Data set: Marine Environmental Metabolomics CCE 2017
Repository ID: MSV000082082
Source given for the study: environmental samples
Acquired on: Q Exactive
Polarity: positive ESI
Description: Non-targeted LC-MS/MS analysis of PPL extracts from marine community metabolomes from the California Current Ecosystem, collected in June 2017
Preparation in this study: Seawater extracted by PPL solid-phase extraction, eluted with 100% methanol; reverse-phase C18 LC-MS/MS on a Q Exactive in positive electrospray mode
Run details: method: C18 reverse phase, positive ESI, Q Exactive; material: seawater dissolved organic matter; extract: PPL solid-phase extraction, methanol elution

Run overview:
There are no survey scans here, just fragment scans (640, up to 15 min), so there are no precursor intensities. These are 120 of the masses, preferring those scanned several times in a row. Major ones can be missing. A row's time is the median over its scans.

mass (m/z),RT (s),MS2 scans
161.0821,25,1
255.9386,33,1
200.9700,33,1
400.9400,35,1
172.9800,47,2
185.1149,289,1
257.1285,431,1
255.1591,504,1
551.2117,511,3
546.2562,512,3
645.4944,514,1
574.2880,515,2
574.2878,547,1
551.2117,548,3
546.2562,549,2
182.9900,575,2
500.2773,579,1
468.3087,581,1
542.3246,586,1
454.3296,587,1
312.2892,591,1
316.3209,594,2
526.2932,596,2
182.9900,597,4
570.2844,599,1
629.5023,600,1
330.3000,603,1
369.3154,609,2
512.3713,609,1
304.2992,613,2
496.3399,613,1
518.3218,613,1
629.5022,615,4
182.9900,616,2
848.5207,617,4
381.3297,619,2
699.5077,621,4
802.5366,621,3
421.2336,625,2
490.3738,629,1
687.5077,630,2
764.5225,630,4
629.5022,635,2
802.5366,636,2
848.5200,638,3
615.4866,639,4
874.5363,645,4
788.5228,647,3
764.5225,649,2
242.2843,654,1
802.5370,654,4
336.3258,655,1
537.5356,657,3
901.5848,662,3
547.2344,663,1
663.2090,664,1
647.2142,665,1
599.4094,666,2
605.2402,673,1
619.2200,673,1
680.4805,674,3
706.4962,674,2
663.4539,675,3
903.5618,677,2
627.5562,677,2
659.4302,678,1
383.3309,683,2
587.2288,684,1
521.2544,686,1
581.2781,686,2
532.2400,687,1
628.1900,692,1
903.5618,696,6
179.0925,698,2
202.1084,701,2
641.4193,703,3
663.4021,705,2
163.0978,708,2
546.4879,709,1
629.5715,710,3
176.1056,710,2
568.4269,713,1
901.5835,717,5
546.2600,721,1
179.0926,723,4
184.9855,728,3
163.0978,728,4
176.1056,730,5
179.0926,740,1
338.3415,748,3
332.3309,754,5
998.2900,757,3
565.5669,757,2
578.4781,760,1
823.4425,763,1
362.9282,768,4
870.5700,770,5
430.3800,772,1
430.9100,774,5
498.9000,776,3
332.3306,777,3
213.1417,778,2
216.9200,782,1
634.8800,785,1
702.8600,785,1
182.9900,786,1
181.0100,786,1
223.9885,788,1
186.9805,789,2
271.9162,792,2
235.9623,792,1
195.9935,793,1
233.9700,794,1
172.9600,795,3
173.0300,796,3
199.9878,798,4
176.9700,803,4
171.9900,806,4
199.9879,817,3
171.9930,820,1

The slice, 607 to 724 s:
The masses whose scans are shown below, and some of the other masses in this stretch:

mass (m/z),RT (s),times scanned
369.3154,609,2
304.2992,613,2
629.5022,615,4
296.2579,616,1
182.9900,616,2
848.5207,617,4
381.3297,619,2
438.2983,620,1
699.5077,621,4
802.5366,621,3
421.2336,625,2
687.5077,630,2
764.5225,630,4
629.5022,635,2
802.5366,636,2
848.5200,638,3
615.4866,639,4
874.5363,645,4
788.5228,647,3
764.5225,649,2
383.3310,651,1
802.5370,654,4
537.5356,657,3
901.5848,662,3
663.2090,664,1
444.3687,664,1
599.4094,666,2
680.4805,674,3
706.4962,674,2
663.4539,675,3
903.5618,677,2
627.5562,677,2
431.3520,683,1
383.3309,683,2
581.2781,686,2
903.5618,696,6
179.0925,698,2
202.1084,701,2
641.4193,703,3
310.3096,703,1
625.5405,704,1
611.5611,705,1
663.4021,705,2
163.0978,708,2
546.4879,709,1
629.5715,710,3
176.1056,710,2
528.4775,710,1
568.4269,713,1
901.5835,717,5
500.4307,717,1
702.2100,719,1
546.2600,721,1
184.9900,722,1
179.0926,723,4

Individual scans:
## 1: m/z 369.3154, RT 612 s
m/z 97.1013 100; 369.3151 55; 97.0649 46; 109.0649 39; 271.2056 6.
C26H41O+; most likely C26H40O as [M+H]+. No structure assigned. Likely class: Steroids and steroid derivatives.
Assigned peaks: 97.0649: C6H9O+; 97.1013: C7H13+; 109.0649: C7H9O+; 271.2056: C19H27O+ loss of C7H14; 369.3151: precursor
Possible structures for C26H40O [M+H]+ (probability): 26,27-Dinorergosta-4,22-dien-3-one, CC(C)C=CC(C)C1CCC2C3CCC4=CC(=O)CCC4(C)C3CCC12C: 0.32; C=CCCCC(C)C1CCC2C3CCC4=CC(=O)CCC4(C)C3CCC12C: 0.06; something else: 0.62

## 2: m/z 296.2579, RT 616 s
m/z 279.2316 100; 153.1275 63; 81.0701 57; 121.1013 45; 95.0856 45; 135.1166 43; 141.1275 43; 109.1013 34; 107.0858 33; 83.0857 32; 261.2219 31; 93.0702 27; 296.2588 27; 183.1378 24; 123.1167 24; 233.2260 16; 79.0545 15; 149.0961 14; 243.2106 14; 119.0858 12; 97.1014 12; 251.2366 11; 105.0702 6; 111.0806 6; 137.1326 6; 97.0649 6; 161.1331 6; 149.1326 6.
The ion is C18H34NO2+.
Assigned peaks: 79.0545: C6H7+; 81.0701: C6H9+; 83.0857: C6H11+; 93.0702: C7H9+; 95.0856: C7H11+; 97.0649: C6H9O+; 97.1014: C7H13+; 105.0702: C8H9+; 107.0858: C8H11+; 109.1013: C8H13+; 111.0806: C7H11O+; 119.0858: C9H11+; 121.1013: C9H13+; 123.1167: C9H15+; 135.1166: C10H15+; 137.1326: C10H17+; 141.1275: C9H17O+; 149.0961: C10H13O+; 149.1326: C11H17+; 153.1275: C10H17O+; 161.1331: C12H17+; 183.1378: C11H19O2+; 233.2260: C17H29+ loss of CH5NO2; 243.2106: C18H27+ loss of 2 H2O + NH3; 251.2366: C17H31O+ loss of CH3NO; 261.2219: C18H29O+ loss of H2O + NH3; 279.2316: C18H31O2+ loss of NH3; 296.2588: precursor

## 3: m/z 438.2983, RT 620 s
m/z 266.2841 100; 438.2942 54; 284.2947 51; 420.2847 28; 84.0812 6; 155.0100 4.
Lipid LPE O-16:1 (C21H44NO6P, [M+H]+), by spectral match.
Assigned peaks: 84.0812: C5H10N+; 155.0100: C3H8O5P+; 266.2841: C18H36N+; 284.2947: C18H38NO+; 438.2942: precursor

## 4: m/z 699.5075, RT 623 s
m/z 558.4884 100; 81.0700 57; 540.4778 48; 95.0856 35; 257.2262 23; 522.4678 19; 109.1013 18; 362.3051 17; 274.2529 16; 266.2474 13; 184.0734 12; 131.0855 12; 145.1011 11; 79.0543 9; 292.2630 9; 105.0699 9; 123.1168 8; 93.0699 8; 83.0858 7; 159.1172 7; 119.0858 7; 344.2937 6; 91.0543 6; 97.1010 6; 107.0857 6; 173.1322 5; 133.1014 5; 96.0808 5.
The ion is C38H72N2O7P+.
Assigned peaks: 79.0543: C6H7+; 81.0700: C6H9+; 83.0858: C6H11+; 91.0543: C7H7+; 93.0699: C7H9+; 95.0856: C7H11+; 96.0808: C6H10N+; 97.1010: C7H13+; 105.0699: C8H9+; 107.0857: C8H11+; 109.1013: C8H13+; 119.0858: C9H11+; 123.1168: C9H15+; 131.0855: C10H11+; 133.1014: C10H13+; 145.1011: C11H13+; 159.1172: C12H15+; 173.1322: C13H17+; 184.0734: C5H15NO4P+; 257.2262: C19H29+; 266.2474: C17H32NO+; 274.2529: C19H32N+; 292.2630: C19H34NO+; 362.3051: C23H40NO2+; 522.4678: C36H60NO+; 540.4778: C36H62NO2+; 558.4884: C36H64NO3+

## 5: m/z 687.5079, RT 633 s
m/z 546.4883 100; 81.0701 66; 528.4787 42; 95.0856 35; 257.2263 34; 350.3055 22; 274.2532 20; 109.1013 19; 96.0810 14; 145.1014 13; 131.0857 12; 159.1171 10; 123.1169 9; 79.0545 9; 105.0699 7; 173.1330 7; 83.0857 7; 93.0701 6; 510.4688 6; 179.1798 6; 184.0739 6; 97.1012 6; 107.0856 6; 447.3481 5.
The ion is C37H72N2O7P+. Likely class: Organic phosphoric acids and derivatives.
Assigned peaks: 79.0545: C6H7+; 81.0701: C6H9+; 83.0857: C6H11+; 93.0701: C7H9+; 95.0856: C7H11+; 96.0810: C6H10N+; 97.1012: C7H13+; 105.0699: C8H9+; 107.0856: C8H11+; 109.1013: C8H13+; 123.1169: C9H15+; 131.0857: C10H11+; 145.1014: C11H13+; 159.1171: C12H15+; 173.1330: C13H17+; 179.1798: C13H23+; 184.0739: C5H15NO4P+; 257.2263: C19H29+; 274.2532: C19H32N+; 350.3055: C22H40NO2+; 447.3481: C28H47O4+; 510.4688: C35H60NO+; 528.4787: C35H62NO2+; 546.4883: C35H64NO3+

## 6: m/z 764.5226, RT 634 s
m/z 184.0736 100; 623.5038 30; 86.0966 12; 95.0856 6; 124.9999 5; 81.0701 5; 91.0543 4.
The ion is C43H75NO8P+. Likely class: Glycerophospholipids.
Assigned peaks: 81.0701: C6H9+; 86.0966: C5H12N+; 91.0543: C7H7+; 95.0856: C7H11+; 124.9999: C2H6O4P+; 184.0736: C5H15NO4P+; 623.5038: C41H67O4+

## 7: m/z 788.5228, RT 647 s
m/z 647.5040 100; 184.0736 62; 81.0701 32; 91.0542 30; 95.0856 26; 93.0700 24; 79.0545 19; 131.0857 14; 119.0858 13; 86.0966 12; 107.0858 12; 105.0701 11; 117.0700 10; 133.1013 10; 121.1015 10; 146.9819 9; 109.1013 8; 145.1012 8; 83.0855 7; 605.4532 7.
The ion is C45H75NO8P+. Likely class: Glycerophospholipids.
Assigned peaks: 79.0545: C6H7+; 81.0701: C6H9+; 83.0855: C6H11+; 86.0966: C5H12N+; 91.0542: C7H7+; 93.0700: C7H9+; 95.0856: C7H11+; 105.0701: C8H9+; 107.0858: C8H11+; 109.1013: C8H13+; 117.0700: C9H9+; 119.0858: C9H11+; 121.1015: C9H13+; 131.0857: C10H11+; 133.1013: C10H13+; 145.1012: C11H13+; 184.0736: C5H15NO4P+; 605.4532: C33H66O7P+; 647.5040: C43H67O4+

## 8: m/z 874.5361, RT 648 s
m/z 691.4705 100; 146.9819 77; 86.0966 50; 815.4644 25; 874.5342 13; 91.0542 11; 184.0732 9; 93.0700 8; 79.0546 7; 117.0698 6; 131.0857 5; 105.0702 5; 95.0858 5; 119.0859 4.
[M+Na]+ of PC 42:11, C50H78NO8P.
Assigned peaks: 79.0546: C6H7+; 86.0966: C5H12N+; 91.0542: C7H7+; 93.0700: C7H9+; 95.0858: C7H11+; 105.0702: C8H9+; 117.0698: C9H9+; 119.0859: C9H11+; 131.0857: C10H11+; 146.9819: C2H5NaO4P+; 815.4644: C47H69NaO8P+ loss of C3H9N; 874.5342: precursor

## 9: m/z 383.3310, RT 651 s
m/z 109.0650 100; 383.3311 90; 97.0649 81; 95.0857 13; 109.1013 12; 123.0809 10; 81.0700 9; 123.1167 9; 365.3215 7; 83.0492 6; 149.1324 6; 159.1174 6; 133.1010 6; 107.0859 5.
The ion is C27H43O+.
Assigned peaks: 81.0700: C6H9+; 83.0492: C5H7O+; 95.0857: C7H11+; 97.0649: C6H9O+; 107.0859: C8H11+; 109.0650: C7H9O+; 109.1013: C8H13+; 123.0809: C8H11O+; 123.1167: C9H15+; 133.1010: C10H13+; 149.1324: C11H17+; 159.1174: C12H15+; 365.3215: C27H41+ loss of H2O; 383.3311: precursor

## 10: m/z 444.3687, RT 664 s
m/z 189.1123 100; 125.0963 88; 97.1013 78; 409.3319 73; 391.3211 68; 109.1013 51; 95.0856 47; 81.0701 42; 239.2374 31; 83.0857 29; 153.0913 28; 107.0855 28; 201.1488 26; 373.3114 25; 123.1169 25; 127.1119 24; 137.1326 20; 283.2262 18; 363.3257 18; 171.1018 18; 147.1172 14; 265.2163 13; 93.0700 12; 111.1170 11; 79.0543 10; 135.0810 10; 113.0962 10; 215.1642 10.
C25H50NO5+; most likely C25H46O5 as [M+NH4]+. No structure assigned.
Assigned peaks: 79.0543: C6H7+; 81.0701: C6H9+; 83.0857: C6H11+; 93.0700: C7H9+; 95.0856: C7H11+; 97.1013: C7H13+; 107.0855: C8H11+; 109.1013: C8H13+; 111.1170: C8H15+; 113.0962: C7H13O+; 123.1169: C9H15+; 125.0963: C8H13O+; 127.1119: C8H15O+; 135.0810: C9H11O+; 137.1326: C10H17+; 147.1172: C11H15+; 153.0913: C9H13O2+; 171.1018: C9H15O3+; 189.1123: C9H17O4+; 201.1488: C11H21O3+; 215.1642: C12H23O3+; 239.2374: C16H31O+; 283.2262: C17H31O3+; 363.3257: C24H43O2+; 373.3114: C25H41O2+; 391.3211: C25H43O3+ loss of 2 H2O + NH3; 409.3319: C25H45O4+ loss of H2O + NH3
Possible structures for C25H46O5 [M+NH4]+ (probability): CCCCCCCCCCCCCCCC(=O)OC(=O)CCCCCCCC(=O)O (in silico): 0.15; something else: 0.85

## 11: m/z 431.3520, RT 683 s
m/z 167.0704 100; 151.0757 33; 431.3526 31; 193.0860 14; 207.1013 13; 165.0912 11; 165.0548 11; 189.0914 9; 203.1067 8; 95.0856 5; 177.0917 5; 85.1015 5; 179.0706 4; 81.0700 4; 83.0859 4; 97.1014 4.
The ion is C28H47O3+.
Assigned peaks: 81.0700: C6H9+; 83.0859: C6H11+; 85.1015: C6H13+; 95.0856: C7H11+; 97.1014: C7H13+; 151.0757: C9H11O2+; 165.0548: C9H9O3+; 165.0912: C10H13O2+; 167.0704: C9H11O3+; 177.0917: C11H13O2+; 179.0706: C10H11O3+; 189.0914: C12H13O2+; 193.0860: C11H13O3+; 203.1067: C13H15O2+; 207.1013: C12H15O3+; 431.3526: precursor

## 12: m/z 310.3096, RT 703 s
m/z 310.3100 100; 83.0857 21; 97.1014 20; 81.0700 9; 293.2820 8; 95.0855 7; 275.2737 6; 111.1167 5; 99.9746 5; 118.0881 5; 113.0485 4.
The ion is C20H40NO+.
Assigned peaks: 81.0700: C6H9+; 83.0857: C6H11+; 95.0855: C7H11+; 97.1014: C7H13+; 111.1167: C8H15+; 275.2737: C20H35+ loss of H2O + NH3; 310.3100: precursor

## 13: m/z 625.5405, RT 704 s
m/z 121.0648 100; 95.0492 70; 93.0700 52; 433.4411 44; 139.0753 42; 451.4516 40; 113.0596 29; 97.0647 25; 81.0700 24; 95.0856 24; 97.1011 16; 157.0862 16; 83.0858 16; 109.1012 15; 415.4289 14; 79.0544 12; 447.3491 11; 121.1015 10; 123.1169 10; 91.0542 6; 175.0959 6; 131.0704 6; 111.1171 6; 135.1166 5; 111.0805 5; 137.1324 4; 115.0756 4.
Best ion formula, uncertain: C38H73O6+.
Assigned peaks: 79.0544: C6H7+; 81.0700: C6H9+; 83.0858: C6H11+; 91.0542: C7H7+; 93.0700: C7H9+; 95.0492: C6H7O+; 95.0856: C7H11+; 97.0647: C6H9O+; 97.1011: C7H13+; 109.1012: C8H13+; 111.0805: C7H11O+; 111.1171: C8H15+; 113.0596: C6H9O2+; 115.0756: C6H11O2+; 121.0648: C8H9O+; 121.1015: C9H13+; 123.1169: C9H15+; 131.0704: C6H11O3+; 135.1166: C10H15+; 137.1324: C10H17+; 139.0753: C8H11O2+; 157.0862: C8H13O3+; 175.0959: C8H15O4+; 433.4411: C30H57O+; 451.4516: C30H59O2+

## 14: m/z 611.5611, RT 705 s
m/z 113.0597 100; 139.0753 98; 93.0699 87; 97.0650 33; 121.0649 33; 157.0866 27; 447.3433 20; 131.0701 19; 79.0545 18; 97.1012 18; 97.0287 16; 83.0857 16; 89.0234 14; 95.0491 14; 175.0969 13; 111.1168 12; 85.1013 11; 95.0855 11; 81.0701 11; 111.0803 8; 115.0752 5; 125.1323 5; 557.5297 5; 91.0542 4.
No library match. Candidate ion formulas, none certain: C38H75O5+, score 0.89. Top candidate: [M+H]+ of C38H74O5. If C38H75O5+: fragments: 557.5297 C38H69O2+, 175.0969 C8H15O4+, 157.0866 C8H13O3+, 139.0753 C8H11O2+, 131.0701 C6H11O3+, 125.1323 C9H17+, 121.0649 C8H9O+, 115.0752 C6H11O2+, 113.0597 C6H9O2+, 111.1168 C8H15+, 111.0803 C7H11O+, 97.1012 C7H13+, 97.0650 C6H9O+, 97.0287 C5H5O2+, 95.0855 C7H11+, 95.0491 C6H7O+, 93.0699 C7H9+, 91.0542 C7H7+, 89.0234 C3H5O3+, 85.1013 C6H13+, 83.0857 C6H11+, 81.0701 C6H9+, 79.0545 C6H7+.

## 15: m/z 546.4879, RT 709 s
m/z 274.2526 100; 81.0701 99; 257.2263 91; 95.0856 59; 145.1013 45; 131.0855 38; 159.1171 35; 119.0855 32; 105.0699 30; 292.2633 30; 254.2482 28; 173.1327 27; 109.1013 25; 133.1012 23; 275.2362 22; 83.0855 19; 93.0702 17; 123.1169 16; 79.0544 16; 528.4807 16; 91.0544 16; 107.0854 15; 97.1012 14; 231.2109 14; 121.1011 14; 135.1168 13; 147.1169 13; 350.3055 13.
The ion is C35H64NO3+.
Assigned peaks: 79.0544: C6H7+; 81.0701: C6H9+; 83.0855: C6H11+; 91.0544: C7H7+; 93.0702: C7H9+; 95.0856: C7H11+; 97.1012: C7H13+; 105.0699: C8H9+; 107.0854: C8H11+; 109.1013: C8H13+; 119.0855: C9H11+; 121.1011: C9H13+; 123.1169: C9H15+; 131.0855: C10H11+; 133.1012: C10H13+; 135.1168: C10H15+; 145.1013: C11H13+; 147.1169: C11H15+; 159.1171: C12H15+; 173.1327: C13H17+; 231.2109: C17H27+; 254.2482: C16H32NO+; 257.2263: C19H29+; 274.2526: C19H32N+; 275.2362: C19H31O+; 292.2633: C19H34NO+; 350.3055: C22H40NO2+

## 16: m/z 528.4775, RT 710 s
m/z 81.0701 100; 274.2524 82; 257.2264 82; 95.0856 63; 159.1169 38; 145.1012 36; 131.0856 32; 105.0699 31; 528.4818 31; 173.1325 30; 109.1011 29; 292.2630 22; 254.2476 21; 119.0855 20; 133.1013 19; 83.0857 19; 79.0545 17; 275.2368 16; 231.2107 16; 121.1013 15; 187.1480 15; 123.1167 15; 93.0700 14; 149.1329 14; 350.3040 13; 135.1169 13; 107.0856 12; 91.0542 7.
Best ion formula, uncertain: C35H62NO2+.
Assigned peaks: 79.0545: C6H7+; 81.0701: C6H9+; 83.0857: C6H11+; 91.0542: C7H7+; 93.0700: C7H9+; 95.0856: C7H11+; 105.0699: C8H9+; 107.0856: C8H11+; 109.1011: C8H13+; 119.0855: C9H11+; 121.1013: C9H13+; 123.1167: C9H15+; 131.0856: C10H11+; 133.1013: C10H13+; 135.1169: C10H15+; 145.1012: C11H13+; 149.1329: C11H17+; 159.1169: C12H15+; 173.1325: C13H17+; 187.1480: C14H19+; 231.2107: C17H27+; 254.2476: C16H32NO+; 257.2264: C19H29+; 274.2524: C19H32N+; 275.2368: C19H31O+; 292.2630: C19H34NO+; 528.4818: precursor

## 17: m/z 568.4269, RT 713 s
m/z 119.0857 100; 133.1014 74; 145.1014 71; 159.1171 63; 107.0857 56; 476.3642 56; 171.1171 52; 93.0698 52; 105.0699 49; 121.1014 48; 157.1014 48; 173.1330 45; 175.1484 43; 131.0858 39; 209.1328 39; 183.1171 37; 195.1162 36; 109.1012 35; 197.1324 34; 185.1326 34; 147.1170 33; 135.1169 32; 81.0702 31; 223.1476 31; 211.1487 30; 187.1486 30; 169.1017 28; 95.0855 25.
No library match. Candidate ion formulas, none certain: C38H54N3O+, score 0.12. By mass alone: 173.1330 C13H17+, 171.1171 C13H15+, 169.1017 C13H13+, 159.1171 C12H15+, 157.1014 C12H13+, 147.1170 C11H15+, 145.1014 C11H13+, 135.1169 C10H15+, 133.1014 C10H13+, 131.0858 C10H11+, 121.1014 C9H13+, 119.0857 C9H11+, 109.1012 C8H13+, 107.0857 C8H11+, 105.0699 C8H9+, 95.0855 C7H11+, 93.0698 C7H9+, 81.0702 C6H9+.

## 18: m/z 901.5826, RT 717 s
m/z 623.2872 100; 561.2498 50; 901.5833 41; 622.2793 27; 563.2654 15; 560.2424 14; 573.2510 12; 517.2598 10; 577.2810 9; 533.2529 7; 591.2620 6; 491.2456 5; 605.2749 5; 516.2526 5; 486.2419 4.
C56H77N4O6+; most likely C56H76N4O6 as [M+H]+. No structure assigned. Likely class: Tetrapyrroles and derivatives.
Assigned peaks: 491.2456: C31H31N4O2+; 561.2498: C34H33N4O4+; 563.2654: C34H35N4O4+; 573.2510: C35H33N4O4+; 577.2810: C35H37N4O4+; 605.2749: C36H37N4O5+; 622.2793: C36H38N4O6+•; 623.2872: C36H39N4O6+; 901.5833: precursor

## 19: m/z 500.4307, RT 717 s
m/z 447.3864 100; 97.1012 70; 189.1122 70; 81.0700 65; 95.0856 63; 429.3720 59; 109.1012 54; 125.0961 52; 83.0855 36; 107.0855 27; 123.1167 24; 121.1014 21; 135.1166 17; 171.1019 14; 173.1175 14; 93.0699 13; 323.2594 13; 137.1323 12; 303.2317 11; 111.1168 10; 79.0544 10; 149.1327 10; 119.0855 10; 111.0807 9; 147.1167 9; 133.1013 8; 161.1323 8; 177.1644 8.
Best ion formula, uncertain: C29H58NO5+.
Assigned peaks: 79.0544: C6H7+; 81.0700: C6H9+; 83.0855: C6H11+; 93.0699: C7H9+; 95.0856: C7H11+; 97.1012: C7H13+; 107.0855: C8H11+; 109.1012: C8H13+; 111.0807: C7H11O+; 111.1168: C8H15+; 119.0855: C9H11+; 121.1014: C9H13+; 123.1167: C9H15+; 125.0961: C8H13O+; 133.1013: C10H13+; 135.1166: C10H15+; 137.1323: C10H17+; 147.1167: C11H15+; 149.1327: C11H17+; 161.1323: C12H17+; 171.1019: C9H15O3+; 173.1175: C9H17O3+; 177.1644: C13H21+; 189.1122: C9H17O4+; 429.3720: C29H49O2+

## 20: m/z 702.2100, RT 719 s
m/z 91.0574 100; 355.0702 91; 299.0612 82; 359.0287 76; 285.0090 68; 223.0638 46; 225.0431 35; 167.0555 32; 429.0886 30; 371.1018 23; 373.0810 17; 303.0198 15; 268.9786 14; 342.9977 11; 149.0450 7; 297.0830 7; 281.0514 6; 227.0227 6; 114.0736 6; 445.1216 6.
Reads as siloxane background ion.

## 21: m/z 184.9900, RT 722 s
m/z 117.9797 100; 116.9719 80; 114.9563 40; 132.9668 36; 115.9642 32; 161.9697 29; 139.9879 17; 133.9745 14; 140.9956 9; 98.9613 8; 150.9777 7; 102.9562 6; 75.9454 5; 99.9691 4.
Reads as inorganic or metal-containing ion.

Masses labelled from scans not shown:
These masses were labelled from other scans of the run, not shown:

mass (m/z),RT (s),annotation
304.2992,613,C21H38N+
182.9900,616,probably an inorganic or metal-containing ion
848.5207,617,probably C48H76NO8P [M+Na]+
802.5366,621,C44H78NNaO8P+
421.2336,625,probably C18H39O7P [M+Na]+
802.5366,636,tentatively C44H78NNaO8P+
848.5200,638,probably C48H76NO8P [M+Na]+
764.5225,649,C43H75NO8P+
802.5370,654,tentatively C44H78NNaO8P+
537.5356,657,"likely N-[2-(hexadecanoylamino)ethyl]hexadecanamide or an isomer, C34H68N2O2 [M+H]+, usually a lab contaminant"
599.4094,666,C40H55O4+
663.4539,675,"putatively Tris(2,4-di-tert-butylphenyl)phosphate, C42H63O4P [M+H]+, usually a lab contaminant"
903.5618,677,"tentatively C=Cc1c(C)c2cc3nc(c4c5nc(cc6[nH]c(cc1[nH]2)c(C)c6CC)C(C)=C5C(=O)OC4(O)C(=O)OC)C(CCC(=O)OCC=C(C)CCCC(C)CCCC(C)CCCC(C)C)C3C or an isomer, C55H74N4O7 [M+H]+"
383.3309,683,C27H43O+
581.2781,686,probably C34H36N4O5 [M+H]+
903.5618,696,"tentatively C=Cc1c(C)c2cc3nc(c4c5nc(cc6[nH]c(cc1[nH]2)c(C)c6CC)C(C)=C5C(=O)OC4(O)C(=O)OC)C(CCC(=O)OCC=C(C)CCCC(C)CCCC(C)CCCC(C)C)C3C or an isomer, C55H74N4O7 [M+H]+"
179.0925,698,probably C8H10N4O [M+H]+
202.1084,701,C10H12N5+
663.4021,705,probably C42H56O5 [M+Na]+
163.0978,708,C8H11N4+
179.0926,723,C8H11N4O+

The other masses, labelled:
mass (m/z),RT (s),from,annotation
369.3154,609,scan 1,probably C26H40O [M+H]+
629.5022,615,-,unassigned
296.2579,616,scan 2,C18H34NO2+
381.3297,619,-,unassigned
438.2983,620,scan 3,"putatively LPE O-16:1, C21H44NO6P [M+H]+"
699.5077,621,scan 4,C38H72N2O7P+
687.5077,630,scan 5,C37H72N2O7P+
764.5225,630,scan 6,C43H75NO8P+
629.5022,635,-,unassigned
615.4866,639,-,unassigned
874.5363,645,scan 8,"PC 42:11, C50H78NO8P [M+Na]+"
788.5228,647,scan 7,C45H75NO8P+
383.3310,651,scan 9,C27H43O+
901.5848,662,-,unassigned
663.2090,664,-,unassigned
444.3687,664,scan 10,probably C25H46O5 [M+NH4]+
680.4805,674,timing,"probably [M+NH4]+ of the molecule that gives 663.4539 (putatively Tris(2,4-di-tert-butylphenyl)phosphate), usually a lab contaminant"
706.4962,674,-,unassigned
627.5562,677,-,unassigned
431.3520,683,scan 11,C28H47O3+
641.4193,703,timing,probably [M+H]+ of the molecule that gives 663.4021 (C42H56O5)
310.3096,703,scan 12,C20H40NO+
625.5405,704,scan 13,tentatively C38H73O6+
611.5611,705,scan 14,unassigned
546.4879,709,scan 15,C35H64NO3+
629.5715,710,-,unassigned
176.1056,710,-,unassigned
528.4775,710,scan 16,tentatively C35H62NO2+
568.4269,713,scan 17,unassigned
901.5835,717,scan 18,probably C56H76N4O6 [M+H]+
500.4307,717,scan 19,tentatively C29H58NO5+
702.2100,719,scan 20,probably a siloxane background ion
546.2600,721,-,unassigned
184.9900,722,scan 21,probably an inorganic or metal-containing ion

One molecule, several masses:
- At 675 s, 2 masses probably come from one molecule, putatively Tris(2,4-di-tert-butylphenyl)phosphate (C42H63O4P), usually a lab contaminant: 663.4539 [M+H]+ and 680.4805 [M+NH4]+.
- At 705 s, 2 masses probably come from one molecule, C42H56O5: 663.4021 [M+Na]+ and 641.4193 [M+H]+.